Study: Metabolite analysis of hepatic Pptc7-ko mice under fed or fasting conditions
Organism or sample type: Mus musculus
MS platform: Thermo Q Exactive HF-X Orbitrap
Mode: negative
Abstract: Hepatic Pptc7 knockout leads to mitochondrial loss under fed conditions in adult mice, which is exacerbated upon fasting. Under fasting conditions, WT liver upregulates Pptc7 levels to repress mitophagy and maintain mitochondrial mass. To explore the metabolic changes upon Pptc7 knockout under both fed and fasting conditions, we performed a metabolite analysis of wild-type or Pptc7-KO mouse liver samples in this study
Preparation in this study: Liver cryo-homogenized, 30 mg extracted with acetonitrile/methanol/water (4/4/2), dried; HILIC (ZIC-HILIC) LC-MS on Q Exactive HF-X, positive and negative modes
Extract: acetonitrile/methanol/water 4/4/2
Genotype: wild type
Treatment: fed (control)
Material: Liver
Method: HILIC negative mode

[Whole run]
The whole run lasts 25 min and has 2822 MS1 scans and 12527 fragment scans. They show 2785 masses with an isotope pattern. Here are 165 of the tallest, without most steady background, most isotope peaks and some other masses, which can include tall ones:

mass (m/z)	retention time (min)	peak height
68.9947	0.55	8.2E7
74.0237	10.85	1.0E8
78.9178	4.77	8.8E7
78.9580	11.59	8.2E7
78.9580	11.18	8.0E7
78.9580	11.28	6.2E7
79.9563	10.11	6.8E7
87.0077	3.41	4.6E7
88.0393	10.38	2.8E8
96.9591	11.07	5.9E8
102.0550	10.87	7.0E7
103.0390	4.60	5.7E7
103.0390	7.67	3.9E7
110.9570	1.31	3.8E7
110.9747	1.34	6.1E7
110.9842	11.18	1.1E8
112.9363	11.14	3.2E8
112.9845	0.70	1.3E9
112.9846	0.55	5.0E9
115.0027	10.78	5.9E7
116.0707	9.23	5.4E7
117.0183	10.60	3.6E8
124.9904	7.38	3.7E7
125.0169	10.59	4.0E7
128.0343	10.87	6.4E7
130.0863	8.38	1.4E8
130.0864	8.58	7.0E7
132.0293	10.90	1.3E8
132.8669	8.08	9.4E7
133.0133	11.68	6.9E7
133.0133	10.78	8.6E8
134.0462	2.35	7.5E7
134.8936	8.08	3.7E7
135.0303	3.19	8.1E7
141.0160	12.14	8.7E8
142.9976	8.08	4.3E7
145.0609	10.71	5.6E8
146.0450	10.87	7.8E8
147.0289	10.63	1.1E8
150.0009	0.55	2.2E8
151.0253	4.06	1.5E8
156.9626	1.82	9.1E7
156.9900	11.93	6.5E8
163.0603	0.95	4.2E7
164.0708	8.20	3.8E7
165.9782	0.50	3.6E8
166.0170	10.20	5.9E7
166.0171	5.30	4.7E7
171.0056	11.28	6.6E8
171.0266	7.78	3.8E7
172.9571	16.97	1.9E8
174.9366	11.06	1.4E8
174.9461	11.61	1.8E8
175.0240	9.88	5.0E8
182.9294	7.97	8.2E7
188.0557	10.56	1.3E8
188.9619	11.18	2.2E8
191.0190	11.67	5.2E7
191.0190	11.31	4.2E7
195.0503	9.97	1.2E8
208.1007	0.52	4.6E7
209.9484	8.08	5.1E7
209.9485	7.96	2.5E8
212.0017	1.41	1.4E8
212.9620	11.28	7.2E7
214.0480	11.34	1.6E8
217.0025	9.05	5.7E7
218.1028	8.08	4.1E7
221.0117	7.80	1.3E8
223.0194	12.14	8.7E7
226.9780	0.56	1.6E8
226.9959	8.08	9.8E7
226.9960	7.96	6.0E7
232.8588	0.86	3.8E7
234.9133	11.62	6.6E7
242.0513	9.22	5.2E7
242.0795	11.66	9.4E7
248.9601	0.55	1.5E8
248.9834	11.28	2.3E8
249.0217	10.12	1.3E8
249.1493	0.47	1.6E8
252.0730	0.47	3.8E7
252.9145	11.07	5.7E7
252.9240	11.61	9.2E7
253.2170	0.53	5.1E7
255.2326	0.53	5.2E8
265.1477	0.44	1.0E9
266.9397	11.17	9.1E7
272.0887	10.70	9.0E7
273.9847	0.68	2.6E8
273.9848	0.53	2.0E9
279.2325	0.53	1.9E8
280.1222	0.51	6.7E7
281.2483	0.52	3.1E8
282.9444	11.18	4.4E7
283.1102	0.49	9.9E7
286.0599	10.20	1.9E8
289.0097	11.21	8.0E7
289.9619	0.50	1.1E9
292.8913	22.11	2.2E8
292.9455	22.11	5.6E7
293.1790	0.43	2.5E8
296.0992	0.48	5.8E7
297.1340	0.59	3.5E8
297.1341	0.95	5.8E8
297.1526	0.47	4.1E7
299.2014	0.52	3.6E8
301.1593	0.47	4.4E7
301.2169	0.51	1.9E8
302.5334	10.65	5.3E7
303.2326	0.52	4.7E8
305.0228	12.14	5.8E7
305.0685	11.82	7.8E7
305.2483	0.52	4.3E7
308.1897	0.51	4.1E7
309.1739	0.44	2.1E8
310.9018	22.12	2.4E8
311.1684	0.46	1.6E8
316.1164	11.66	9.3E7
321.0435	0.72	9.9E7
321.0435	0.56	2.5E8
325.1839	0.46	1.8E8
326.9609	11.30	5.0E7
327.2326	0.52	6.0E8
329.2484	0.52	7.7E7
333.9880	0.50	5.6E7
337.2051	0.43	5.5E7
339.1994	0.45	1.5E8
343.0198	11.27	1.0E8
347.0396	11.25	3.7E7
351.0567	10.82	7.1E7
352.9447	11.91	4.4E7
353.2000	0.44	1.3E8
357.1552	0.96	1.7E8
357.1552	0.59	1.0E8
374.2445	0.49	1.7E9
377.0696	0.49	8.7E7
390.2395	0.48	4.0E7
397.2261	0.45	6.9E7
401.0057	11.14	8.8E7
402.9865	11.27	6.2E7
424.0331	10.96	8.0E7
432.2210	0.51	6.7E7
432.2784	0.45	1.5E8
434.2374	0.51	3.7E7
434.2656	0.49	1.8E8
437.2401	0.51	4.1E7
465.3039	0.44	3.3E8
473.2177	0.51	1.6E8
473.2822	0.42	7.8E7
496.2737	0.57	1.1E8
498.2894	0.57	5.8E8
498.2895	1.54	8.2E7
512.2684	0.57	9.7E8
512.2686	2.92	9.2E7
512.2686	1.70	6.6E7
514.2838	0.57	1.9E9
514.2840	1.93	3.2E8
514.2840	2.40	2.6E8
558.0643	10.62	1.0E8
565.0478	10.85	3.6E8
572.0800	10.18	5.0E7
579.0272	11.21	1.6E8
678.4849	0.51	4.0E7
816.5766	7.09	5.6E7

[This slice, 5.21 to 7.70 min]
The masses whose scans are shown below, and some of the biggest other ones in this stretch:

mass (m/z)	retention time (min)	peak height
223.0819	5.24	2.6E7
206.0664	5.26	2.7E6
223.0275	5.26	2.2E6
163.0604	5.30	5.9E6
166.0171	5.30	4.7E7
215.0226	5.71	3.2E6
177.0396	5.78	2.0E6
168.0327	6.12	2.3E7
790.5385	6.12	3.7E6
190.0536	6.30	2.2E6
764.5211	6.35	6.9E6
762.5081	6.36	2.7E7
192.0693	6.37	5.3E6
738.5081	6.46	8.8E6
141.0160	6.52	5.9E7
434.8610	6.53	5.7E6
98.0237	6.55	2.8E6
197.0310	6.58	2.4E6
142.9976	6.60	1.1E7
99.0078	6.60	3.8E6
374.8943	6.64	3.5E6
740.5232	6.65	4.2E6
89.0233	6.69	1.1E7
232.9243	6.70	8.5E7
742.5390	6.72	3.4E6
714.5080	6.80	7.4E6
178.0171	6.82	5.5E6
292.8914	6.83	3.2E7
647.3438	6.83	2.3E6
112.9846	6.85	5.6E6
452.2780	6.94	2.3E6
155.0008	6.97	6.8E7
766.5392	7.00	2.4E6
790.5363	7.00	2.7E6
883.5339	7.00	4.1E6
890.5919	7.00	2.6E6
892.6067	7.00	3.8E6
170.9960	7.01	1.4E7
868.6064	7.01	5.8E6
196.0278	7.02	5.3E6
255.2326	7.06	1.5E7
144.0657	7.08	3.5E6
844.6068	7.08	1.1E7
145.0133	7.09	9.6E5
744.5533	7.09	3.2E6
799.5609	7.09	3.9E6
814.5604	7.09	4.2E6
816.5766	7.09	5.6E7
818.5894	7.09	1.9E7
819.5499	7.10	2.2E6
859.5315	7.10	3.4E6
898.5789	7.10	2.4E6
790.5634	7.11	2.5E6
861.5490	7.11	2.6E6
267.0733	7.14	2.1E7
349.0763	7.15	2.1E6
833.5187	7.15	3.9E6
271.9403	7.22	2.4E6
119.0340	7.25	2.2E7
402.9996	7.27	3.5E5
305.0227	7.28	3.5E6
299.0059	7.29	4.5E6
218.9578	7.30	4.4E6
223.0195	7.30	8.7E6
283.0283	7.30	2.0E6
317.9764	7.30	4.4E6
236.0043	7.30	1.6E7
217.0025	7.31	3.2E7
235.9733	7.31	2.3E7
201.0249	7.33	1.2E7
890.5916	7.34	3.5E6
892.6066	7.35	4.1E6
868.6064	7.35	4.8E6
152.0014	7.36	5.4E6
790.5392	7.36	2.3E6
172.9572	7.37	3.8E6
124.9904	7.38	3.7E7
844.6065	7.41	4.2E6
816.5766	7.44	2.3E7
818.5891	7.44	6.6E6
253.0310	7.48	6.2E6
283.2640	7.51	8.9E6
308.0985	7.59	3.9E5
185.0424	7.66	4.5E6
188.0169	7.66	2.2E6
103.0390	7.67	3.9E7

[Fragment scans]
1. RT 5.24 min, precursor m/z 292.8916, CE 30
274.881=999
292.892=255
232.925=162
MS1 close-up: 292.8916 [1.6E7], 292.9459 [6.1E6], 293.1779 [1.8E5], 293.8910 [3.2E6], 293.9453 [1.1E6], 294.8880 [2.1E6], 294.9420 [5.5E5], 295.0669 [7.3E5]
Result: Reads as inorganic or metal-containing ion. This scan alone may not settle the call.

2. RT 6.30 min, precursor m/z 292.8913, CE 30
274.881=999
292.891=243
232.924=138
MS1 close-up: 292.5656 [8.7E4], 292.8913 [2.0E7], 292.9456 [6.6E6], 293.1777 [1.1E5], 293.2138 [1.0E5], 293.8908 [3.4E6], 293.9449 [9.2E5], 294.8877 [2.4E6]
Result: Reads as inorganic or metal-containing ion. This scan alone may not settle the call.

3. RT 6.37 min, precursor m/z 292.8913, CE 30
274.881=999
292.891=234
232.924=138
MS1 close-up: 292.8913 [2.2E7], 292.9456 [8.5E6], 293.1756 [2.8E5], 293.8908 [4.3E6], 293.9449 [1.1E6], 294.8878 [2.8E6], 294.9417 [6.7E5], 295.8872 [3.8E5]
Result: Reads as inorganic or metal-containing ion. This scan alone may not settle the call.

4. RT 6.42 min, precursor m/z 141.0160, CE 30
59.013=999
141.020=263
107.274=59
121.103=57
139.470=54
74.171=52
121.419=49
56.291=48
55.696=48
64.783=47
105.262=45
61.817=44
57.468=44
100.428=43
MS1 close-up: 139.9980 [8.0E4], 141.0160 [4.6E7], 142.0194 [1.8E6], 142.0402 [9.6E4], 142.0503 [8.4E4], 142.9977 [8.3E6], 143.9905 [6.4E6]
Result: Tentative composition C4H6NaO4-. This ion alone may not settle the call.
Peak assignments: 59.013 C2H3O2- (loss of C2H3NaO2)

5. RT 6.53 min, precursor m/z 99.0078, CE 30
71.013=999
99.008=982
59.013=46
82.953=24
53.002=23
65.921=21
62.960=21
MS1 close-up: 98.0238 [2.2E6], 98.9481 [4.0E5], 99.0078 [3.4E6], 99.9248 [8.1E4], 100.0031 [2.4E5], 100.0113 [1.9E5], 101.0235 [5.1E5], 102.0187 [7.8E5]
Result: Composition C4H3O3-; not identified further.
Peak assignments: 99.008 C4H3O3- precursor | 71.013 C3H3O2- (loss of CO)

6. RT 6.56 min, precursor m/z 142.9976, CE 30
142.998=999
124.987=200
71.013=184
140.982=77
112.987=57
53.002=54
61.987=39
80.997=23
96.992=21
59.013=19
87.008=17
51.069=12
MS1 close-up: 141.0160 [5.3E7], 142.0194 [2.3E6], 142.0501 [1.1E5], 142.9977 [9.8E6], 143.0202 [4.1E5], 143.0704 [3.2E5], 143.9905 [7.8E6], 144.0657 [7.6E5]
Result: Composition C5H3O5-; not identified further.
Peak assignments: 142.998 C5H3O5- precursor | 112.987 C4HO4- (loss of CH2O) | 96.992 C4HO3- (loss of CH2O2) | 87.008 C3H3O3- (loss of C2O2) | 80.997 C4HO2- (loss of CH2O3) | 71.013 C3H3O2- (loss of C2O3) | 59.013 C2H3O2- (loss of C3O3) | 53.002 C3HO- (loss of C2H2O4)

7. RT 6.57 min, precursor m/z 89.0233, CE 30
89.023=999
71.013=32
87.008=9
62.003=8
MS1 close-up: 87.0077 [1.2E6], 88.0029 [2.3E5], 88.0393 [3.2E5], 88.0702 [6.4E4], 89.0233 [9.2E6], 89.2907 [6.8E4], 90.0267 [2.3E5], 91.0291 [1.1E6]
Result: Ion C3H5O3-, likely [M-H]- of C3H6O3; structure open.
Structure candidates for C3H6O3 [M-H]-, most likely first: Lactic acid, CC(O)C(=O)O 25% | Dihydroxyacetone, O=C(CO)CO 5% | something else 70%
Peak assignments: 89.023 C3H5O3- precursor | 71.013 C3H3O2- (loss of H2O)

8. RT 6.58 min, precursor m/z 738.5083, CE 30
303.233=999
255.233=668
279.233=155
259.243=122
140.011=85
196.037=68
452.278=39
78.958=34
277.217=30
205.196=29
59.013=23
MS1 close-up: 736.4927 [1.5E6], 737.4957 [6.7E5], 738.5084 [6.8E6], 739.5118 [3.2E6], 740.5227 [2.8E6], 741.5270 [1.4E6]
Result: phosphatidylethanolamine; PE 16:0_20:4; C41H74NO8P; [M-H]-. Double-bond positions are not determined.
Peak assignments: 303.233 C20H31O2- | 279.233 C18H31O2- | 259.243 C19H31- | 255.233 C16H31O2- | 140.011 C2H7NO4P-

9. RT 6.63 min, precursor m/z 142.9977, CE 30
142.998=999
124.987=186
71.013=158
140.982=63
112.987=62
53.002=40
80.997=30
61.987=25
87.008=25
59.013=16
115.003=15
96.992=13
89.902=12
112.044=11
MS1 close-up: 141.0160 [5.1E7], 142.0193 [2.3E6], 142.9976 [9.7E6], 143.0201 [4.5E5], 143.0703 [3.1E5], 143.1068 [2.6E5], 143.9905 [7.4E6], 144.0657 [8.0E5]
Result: Composition C5H3O5-; not identified further.
Peak assignments: 142.998 C5H3O5- precursor | 115.003 C4H3O4- (loss of CO) | 112.987 C4HO4- (loss of CH2O) | 96.992 C4HO3- (loss of CH2O2) | 87.008 C3H3O3- (loss of C2O2) | 80.997 C4HO2- (loss of CH2O3) | 71.013 C3H3O2- (loss of C2O3) | 59.013 C2H3O2- (loss of C3O3) | 53.002 C3HO- (loss of C2H2O4)

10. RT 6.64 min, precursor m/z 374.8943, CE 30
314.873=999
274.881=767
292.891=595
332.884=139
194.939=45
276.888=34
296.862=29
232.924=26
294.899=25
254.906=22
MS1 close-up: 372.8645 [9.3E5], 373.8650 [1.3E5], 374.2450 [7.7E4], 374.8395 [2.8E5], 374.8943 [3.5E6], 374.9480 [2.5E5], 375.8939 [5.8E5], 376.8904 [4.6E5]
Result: Reads as inorganic or metal-containing ion.

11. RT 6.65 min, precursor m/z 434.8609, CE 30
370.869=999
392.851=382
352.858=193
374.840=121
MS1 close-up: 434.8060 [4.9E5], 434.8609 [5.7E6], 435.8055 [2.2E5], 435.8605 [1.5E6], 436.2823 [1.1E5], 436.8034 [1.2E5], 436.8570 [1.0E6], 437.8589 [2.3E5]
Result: Reads as inorganic or metal-containing ion.

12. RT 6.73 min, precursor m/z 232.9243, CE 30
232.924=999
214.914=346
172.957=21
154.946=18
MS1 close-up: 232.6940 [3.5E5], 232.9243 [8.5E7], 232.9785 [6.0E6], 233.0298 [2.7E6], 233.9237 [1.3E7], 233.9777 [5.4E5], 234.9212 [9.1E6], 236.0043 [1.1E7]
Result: Reads as inorganic or metal-containing ion.

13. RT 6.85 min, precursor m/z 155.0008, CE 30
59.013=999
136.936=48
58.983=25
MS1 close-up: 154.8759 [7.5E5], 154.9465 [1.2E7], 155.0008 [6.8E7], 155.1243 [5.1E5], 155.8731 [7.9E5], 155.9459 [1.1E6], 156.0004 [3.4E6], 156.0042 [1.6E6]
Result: Formula candidates: C3H7O5S- 0.64. The first would be C3H8O5S as [M-H]-. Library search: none.

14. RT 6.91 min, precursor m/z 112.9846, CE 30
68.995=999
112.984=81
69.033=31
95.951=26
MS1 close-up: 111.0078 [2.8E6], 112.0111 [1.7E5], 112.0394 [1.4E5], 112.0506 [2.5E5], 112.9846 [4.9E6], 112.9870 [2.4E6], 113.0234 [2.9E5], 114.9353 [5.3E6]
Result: [M-H]- of C2HF3O2, probably Trifluoroacetic acid, O=C(O)C(F)(F)F. Class: Carboxylic acids and derivatives. This scan alone may not settle the call.
Structure candidates for C2HF3O2 [M-H]-, most likely first: Trifluoroacetic acid, O=C(O)C(F)(F)F 77% | something else 23%
Peak assignments: 112.984 C2F3O2- precursor | 68.995 CF3- (loss of CO2)

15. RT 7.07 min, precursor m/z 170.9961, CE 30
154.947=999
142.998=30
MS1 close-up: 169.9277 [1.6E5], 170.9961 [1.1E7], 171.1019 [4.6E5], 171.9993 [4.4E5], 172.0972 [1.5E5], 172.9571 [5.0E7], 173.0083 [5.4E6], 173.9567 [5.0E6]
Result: Reads as inorganic or metal-containing ion.

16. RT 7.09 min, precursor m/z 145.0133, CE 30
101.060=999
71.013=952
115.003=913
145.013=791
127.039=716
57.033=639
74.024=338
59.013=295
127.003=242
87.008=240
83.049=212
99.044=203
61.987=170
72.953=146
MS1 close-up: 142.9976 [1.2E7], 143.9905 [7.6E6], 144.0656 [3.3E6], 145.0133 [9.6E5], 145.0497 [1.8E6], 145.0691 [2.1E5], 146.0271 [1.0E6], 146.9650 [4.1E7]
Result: Tentative composition C5H5O5-. The spectrum may be mixed.
Peak assignments: 145.013 C5H5O5- precursor | 127.003 C5H3O4- (loss of H2O) | 115.003 C4H3O4- (loss of CH2O) | 87.008 C3H3O3- (loss of C2H2O2) | 71.013 C3H3O2- (loss of C2H2O3) | 59.013 C2H3O2- (loss of C3H2O3) | 57.033 C3H5O- (loss of C2O4)

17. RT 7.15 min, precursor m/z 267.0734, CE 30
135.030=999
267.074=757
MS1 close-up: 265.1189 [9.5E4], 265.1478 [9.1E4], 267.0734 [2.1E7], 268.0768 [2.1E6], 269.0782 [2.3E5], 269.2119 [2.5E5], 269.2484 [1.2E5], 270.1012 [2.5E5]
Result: [M-H]- of C10H12N4O5; best candidate, uncertain: Inosine, O=c1nc[nH]c2c1ncn2C1OC(CO)C(O)C1O. This scan alone may not settle the call.
Structure candidates for C10H12N4O5 [M-H]-, most likely first: Inosine, O=c1nc[nH]c2c1ncn2C1OC(CO)C(O)C1O 69% | Allopurinol riboside, OCC1OC(n2ncc3c(O)ncnc32)C(O)C1O 13% | 2-(hydroxymethyl)-5-(2-hydroxypurin-9-yl)oxolane-3,4-diol, O=c1nc2c(c[nH]1)ncn2C1OC(CO)C(O)C1O 3% | something else 15%
Peak assignments: 267.074 C10H11N4O5- precursor | 135.030 C5H3N4O- (loss of C5H8O4)

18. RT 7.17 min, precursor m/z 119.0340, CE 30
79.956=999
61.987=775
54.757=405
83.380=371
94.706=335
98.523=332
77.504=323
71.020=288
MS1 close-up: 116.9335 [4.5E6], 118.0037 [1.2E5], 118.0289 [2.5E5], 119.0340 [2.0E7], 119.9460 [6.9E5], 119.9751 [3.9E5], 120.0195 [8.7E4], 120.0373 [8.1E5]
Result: Reads as inorganic or metal-containing ion. This scan alone may not settle the call.

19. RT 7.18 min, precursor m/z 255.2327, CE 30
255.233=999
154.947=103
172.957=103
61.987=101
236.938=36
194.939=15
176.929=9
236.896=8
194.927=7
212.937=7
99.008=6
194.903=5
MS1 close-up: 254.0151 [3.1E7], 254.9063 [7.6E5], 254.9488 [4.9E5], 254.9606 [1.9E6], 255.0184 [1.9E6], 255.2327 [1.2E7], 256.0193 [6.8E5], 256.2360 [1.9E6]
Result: Composition C16H31O2-; not identified further. This scan alone may not settle the call.

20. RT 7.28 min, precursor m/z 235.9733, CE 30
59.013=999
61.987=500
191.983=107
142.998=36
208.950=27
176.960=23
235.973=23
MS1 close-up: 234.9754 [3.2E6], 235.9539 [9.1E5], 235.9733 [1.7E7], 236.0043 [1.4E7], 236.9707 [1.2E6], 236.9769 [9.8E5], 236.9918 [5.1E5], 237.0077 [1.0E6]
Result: Likely salt cluster ion: C4H8NO6PK-.

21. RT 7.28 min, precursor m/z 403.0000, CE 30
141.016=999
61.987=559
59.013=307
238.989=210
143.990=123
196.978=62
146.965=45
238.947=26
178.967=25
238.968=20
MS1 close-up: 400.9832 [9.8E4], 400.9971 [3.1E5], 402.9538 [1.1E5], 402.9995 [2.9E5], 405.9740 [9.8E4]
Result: Likely salt cluster ion: C8H15O12PNa3-.

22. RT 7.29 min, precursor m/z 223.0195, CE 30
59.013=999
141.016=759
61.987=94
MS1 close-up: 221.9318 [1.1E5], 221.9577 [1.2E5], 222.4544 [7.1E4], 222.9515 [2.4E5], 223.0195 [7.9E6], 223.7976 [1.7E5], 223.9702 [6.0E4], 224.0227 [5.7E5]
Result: Likely salt cluster ion: C6H9O6Na2-.

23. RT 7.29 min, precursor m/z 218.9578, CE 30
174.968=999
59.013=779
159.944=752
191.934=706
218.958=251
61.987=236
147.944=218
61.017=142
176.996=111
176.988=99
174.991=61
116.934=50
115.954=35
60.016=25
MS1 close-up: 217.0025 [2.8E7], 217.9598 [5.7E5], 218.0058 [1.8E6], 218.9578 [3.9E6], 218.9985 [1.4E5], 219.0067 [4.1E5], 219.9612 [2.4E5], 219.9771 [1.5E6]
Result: Reads as inorganic or metal-containing ion.

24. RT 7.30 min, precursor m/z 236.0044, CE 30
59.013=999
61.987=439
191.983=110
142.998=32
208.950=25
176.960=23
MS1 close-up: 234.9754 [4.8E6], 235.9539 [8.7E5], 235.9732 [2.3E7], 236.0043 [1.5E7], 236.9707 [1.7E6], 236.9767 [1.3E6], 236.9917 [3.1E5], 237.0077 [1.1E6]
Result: Formula candidates: C6H6NO9- 0.62; C7H10NO4S2- 0.37. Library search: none. The spectrum may be mixed.

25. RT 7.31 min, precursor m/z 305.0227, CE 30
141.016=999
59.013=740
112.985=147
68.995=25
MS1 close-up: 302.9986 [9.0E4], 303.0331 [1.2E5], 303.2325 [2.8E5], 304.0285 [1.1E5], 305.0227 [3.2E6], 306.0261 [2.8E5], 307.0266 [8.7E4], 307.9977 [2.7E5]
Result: Likely salt cluster ion: C8H12O8Na3-.

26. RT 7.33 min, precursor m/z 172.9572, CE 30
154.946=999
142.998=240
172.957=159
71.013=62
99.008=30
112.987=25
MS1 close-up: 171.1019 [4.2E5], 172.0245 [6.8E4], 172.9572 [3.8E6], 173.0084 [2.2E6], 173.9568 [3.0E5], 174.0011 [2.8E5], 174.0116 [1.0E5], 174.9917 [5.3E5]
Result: Reads as inorganic or metal-containing ion.

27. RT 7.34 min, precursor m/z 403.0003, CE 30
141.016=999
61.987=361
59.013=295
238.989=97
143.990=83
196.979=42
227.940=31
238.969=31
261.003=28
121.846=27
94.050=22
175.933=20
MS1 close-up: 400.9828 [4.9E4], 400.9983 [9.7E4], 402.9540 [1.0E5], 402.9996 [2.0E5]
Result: Likely salt cluster ion: C8H15O12PNa3-.

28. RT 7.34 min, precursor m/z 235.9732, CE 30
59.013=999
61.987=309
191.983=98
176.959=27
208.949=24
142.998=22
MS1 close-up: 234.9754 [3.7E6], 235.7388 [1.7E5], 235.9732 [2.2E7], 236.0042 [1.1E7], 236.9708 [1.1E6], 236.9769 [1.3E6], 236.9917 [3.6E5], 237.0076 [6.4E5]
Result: Likely salt cluster ion: C4H8NO6PK-. This scan alone may not settle the call.

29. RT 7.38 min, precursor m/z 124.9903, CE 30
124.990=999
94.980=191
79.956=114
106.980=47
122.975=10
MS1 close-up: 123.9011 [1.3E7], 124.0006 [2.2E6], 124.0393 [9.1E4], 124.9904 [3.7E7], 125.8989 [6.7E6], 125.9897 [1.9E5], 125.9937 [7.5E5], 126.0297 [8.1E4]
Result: Reads as inorganic or metal-containing ion.

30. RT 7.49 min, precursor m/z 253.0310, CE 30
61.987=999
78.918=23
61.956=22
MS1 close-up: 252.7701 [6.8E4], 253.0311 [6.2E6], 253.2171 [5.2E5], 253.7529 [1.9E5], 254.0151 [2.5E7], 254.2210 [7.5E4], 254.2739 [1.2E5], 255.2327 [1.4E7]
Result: Reads as inorganic or metal-containing ion. This scan alone may not settle the call.

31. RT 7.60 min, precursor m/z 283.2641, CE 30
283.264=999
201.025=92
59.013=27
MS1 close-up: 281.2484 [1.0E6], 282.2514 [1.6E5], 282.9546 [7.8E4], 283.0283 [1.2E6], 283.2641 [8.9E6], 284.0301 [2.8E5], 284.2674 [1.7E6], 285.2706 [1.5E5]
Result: Composition C18H35O2-; not identified further.

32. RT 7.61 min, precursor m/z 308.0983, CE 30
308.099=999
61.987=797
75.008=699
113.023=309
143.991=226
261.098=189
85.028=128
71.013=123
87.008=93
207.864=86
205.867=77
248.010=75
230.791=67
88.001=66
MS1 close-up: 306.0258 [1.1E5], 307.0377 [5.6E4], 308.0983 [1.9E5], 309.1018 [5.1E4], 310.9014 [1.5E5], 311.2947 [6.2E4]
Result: Tentative composition C11H18NO9-.
Peak assignments: 308.099 C11H18NO9- precursor | 113.023 C5H5O3- (loss of C6H13NO6) | 87.008 C3H3O3- | 85.028 C4H5O2- | 75.008 C2H3O3- | 71.013 C3H3O2-

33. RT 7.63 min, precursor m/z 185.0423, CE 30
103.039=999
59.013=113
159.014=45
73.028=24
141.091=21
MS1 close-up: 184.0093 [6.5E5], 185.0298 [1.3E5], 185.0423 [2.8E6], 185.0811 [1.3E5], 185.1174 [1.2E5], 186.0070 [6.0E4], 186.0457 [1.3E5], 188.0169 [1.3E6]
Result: Formula: undetermined. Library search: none.

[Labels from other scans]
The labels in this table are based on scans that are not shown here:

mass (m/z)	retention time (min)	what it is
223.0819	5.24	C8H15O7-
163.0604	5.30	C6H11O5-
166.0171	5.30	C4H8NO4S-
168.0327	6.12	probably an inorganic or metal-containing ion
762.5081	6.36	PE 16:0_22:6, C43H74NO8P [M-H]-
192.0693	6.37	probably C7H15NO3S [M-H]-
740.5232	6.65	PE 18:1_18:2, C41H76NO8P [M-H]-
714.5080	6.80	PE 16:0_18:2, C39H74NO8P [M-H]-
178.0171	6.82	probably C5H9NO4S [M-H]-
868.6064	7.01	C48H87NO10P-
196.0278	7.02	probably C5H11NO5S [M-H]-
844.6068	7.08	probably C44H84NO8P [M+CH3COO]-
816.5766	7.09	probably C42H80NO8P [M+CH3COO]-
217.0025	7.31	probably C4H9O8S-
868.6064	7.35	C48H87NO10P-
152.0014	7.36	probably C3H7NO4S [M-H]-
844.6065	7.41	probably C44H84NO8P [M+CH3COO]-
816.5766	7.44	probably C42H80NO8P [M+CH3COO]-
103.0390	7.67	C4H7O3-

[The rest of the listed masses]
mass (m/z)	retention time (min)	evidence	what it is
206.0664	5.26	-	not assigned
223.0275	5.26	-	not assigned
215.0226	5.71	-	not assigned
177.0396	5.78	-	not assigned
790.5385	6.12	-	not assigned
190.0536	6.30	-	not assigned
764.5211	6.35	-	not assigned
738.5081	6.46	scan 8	PE 16:0_20:4, C41H74NO8P [M-H]-
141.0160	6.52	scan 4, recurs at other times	tentatively C4H6NaO4- (perhaps background, or a peak's tail)
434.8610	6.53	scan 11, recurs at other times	probably an inorganic or metal-containing ion (perhaps background, or a peak's tail)
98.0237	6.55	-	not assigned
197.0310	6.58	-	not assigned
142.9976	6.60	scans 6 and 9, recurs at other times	C5H3O5- (perhaps background, or a peak's tail)
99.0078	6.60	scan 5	C4H3O3-
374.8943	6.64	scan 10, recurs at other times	probably an inorganic or metal-containing ion (perhaps background, or a peak's tail)
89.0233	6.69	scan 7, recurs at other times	probably C3H6O3 [M-H]- (perhaps background, or a peak's tail)
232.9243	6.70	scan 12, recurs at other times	probably an inorganic or metal-containing ion (perhaps background, or a peak's tail)
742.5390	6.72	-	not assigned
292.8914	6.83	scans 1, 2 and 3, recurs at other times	probably an inorganic or metal-containing ion (perhaps background, or a peak's tail)
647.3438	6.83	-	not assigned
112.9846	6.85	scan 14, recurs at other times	likely Trifluoroacetic acid, C2HF3O2 [M-H]-, usually a lab contaminant (perhaps background, or a peak's tail)
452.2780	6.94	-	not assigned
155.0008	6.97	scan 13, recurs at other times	not assigned (perhaps background, or a peak's tail)
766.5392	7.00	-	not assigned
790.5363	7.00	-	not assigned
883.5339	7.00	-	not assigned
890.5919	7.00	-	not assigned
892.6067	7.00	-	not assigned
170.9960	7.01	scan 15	probably an inorganic or metal-containing ion
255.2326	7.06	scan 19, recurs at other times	probably C16H31O2- (perhaps background, or a peak's tail)
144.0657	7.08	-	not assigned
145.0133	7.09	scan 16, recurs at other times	tentatively C5H5O5- (the spectrum may be mixed) (perhaps background, or a peak's tail)
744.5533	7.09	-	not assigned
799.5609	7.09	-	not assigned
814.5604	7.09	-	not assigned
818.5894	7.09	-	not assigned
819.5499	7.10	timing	probably [M+NO3]- of the molecule that gives 816.5766 (C42H80NO8P)
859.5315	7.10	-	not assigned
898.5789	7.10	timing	probably [M+CF3COO]- of the molecule that gives 844.6068 (C44H84NO8P)
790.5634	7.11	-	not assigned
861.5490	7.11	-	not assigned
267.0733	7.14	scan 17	tentatively Inosine, C10H12N4O5 [M-H]-
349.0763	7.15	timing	probably [M-H+CH3COONa]- of the molecule that gives 267.0733 (tentatively Inosine)
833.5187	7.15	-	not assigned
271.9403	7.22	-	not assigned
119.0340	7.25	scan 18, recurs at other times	probably an inorganic or metal-containing ion (perhaps background, or a peak's tail)
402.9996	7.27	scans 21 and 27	probably a salt cluster ion
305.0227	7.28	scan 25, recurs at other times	probably a salt cluster ion (perhaps background, or a peak's tail)
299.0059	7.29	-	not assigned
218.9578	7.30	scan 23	probably an inorganic or metal-containing ion
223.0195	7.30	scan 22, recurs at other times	probably a salt cluster ion (perhaps background, or a peak's tail)
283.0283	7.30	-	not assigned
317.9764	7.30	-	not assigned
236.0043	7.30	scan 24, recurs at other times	not assigned (perhaps background, or a peak's tail)
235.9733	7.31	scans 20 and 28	probably a salt cluster ion
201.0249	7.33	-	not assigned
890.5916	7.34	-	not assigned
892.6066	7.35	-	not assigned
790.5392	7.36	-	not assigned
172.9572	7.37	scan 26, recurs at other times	probably an inorganic or metal-containing ion (perhaps background, or a peak's tail)
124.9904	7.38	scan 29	probably an inorganic or metal-containing ion
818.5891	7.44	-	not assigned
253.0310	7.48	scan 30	probably an inorganic or metal-containing ion
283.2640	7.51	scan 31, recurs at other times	probably C18H35O2- (perhaps background, or a peak's tail)
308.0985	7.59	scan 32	tentatively C11H18NO9-
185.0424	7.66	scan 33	not assigned
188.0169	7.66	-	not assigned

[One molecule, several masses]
- At 7.08 min, 2 masses probably come from one molecule, C44H84NO8P: 844.6068 [M+CH3COO]- and 898.5789 [M+CF3COO]-.
- At 7.09 min, 2 masses probably come from one molecule, C42H80NO8P: 816.5766 [M+CH3COO]- and 819.5499 [M+NO3]-.
- At 7.14 min, 2 masses probably come from one molecule, tentatively Inosine (C10H12N4O5): 267.0733 [M-H]- and 349.0763 [M-H+CH3COONa]-.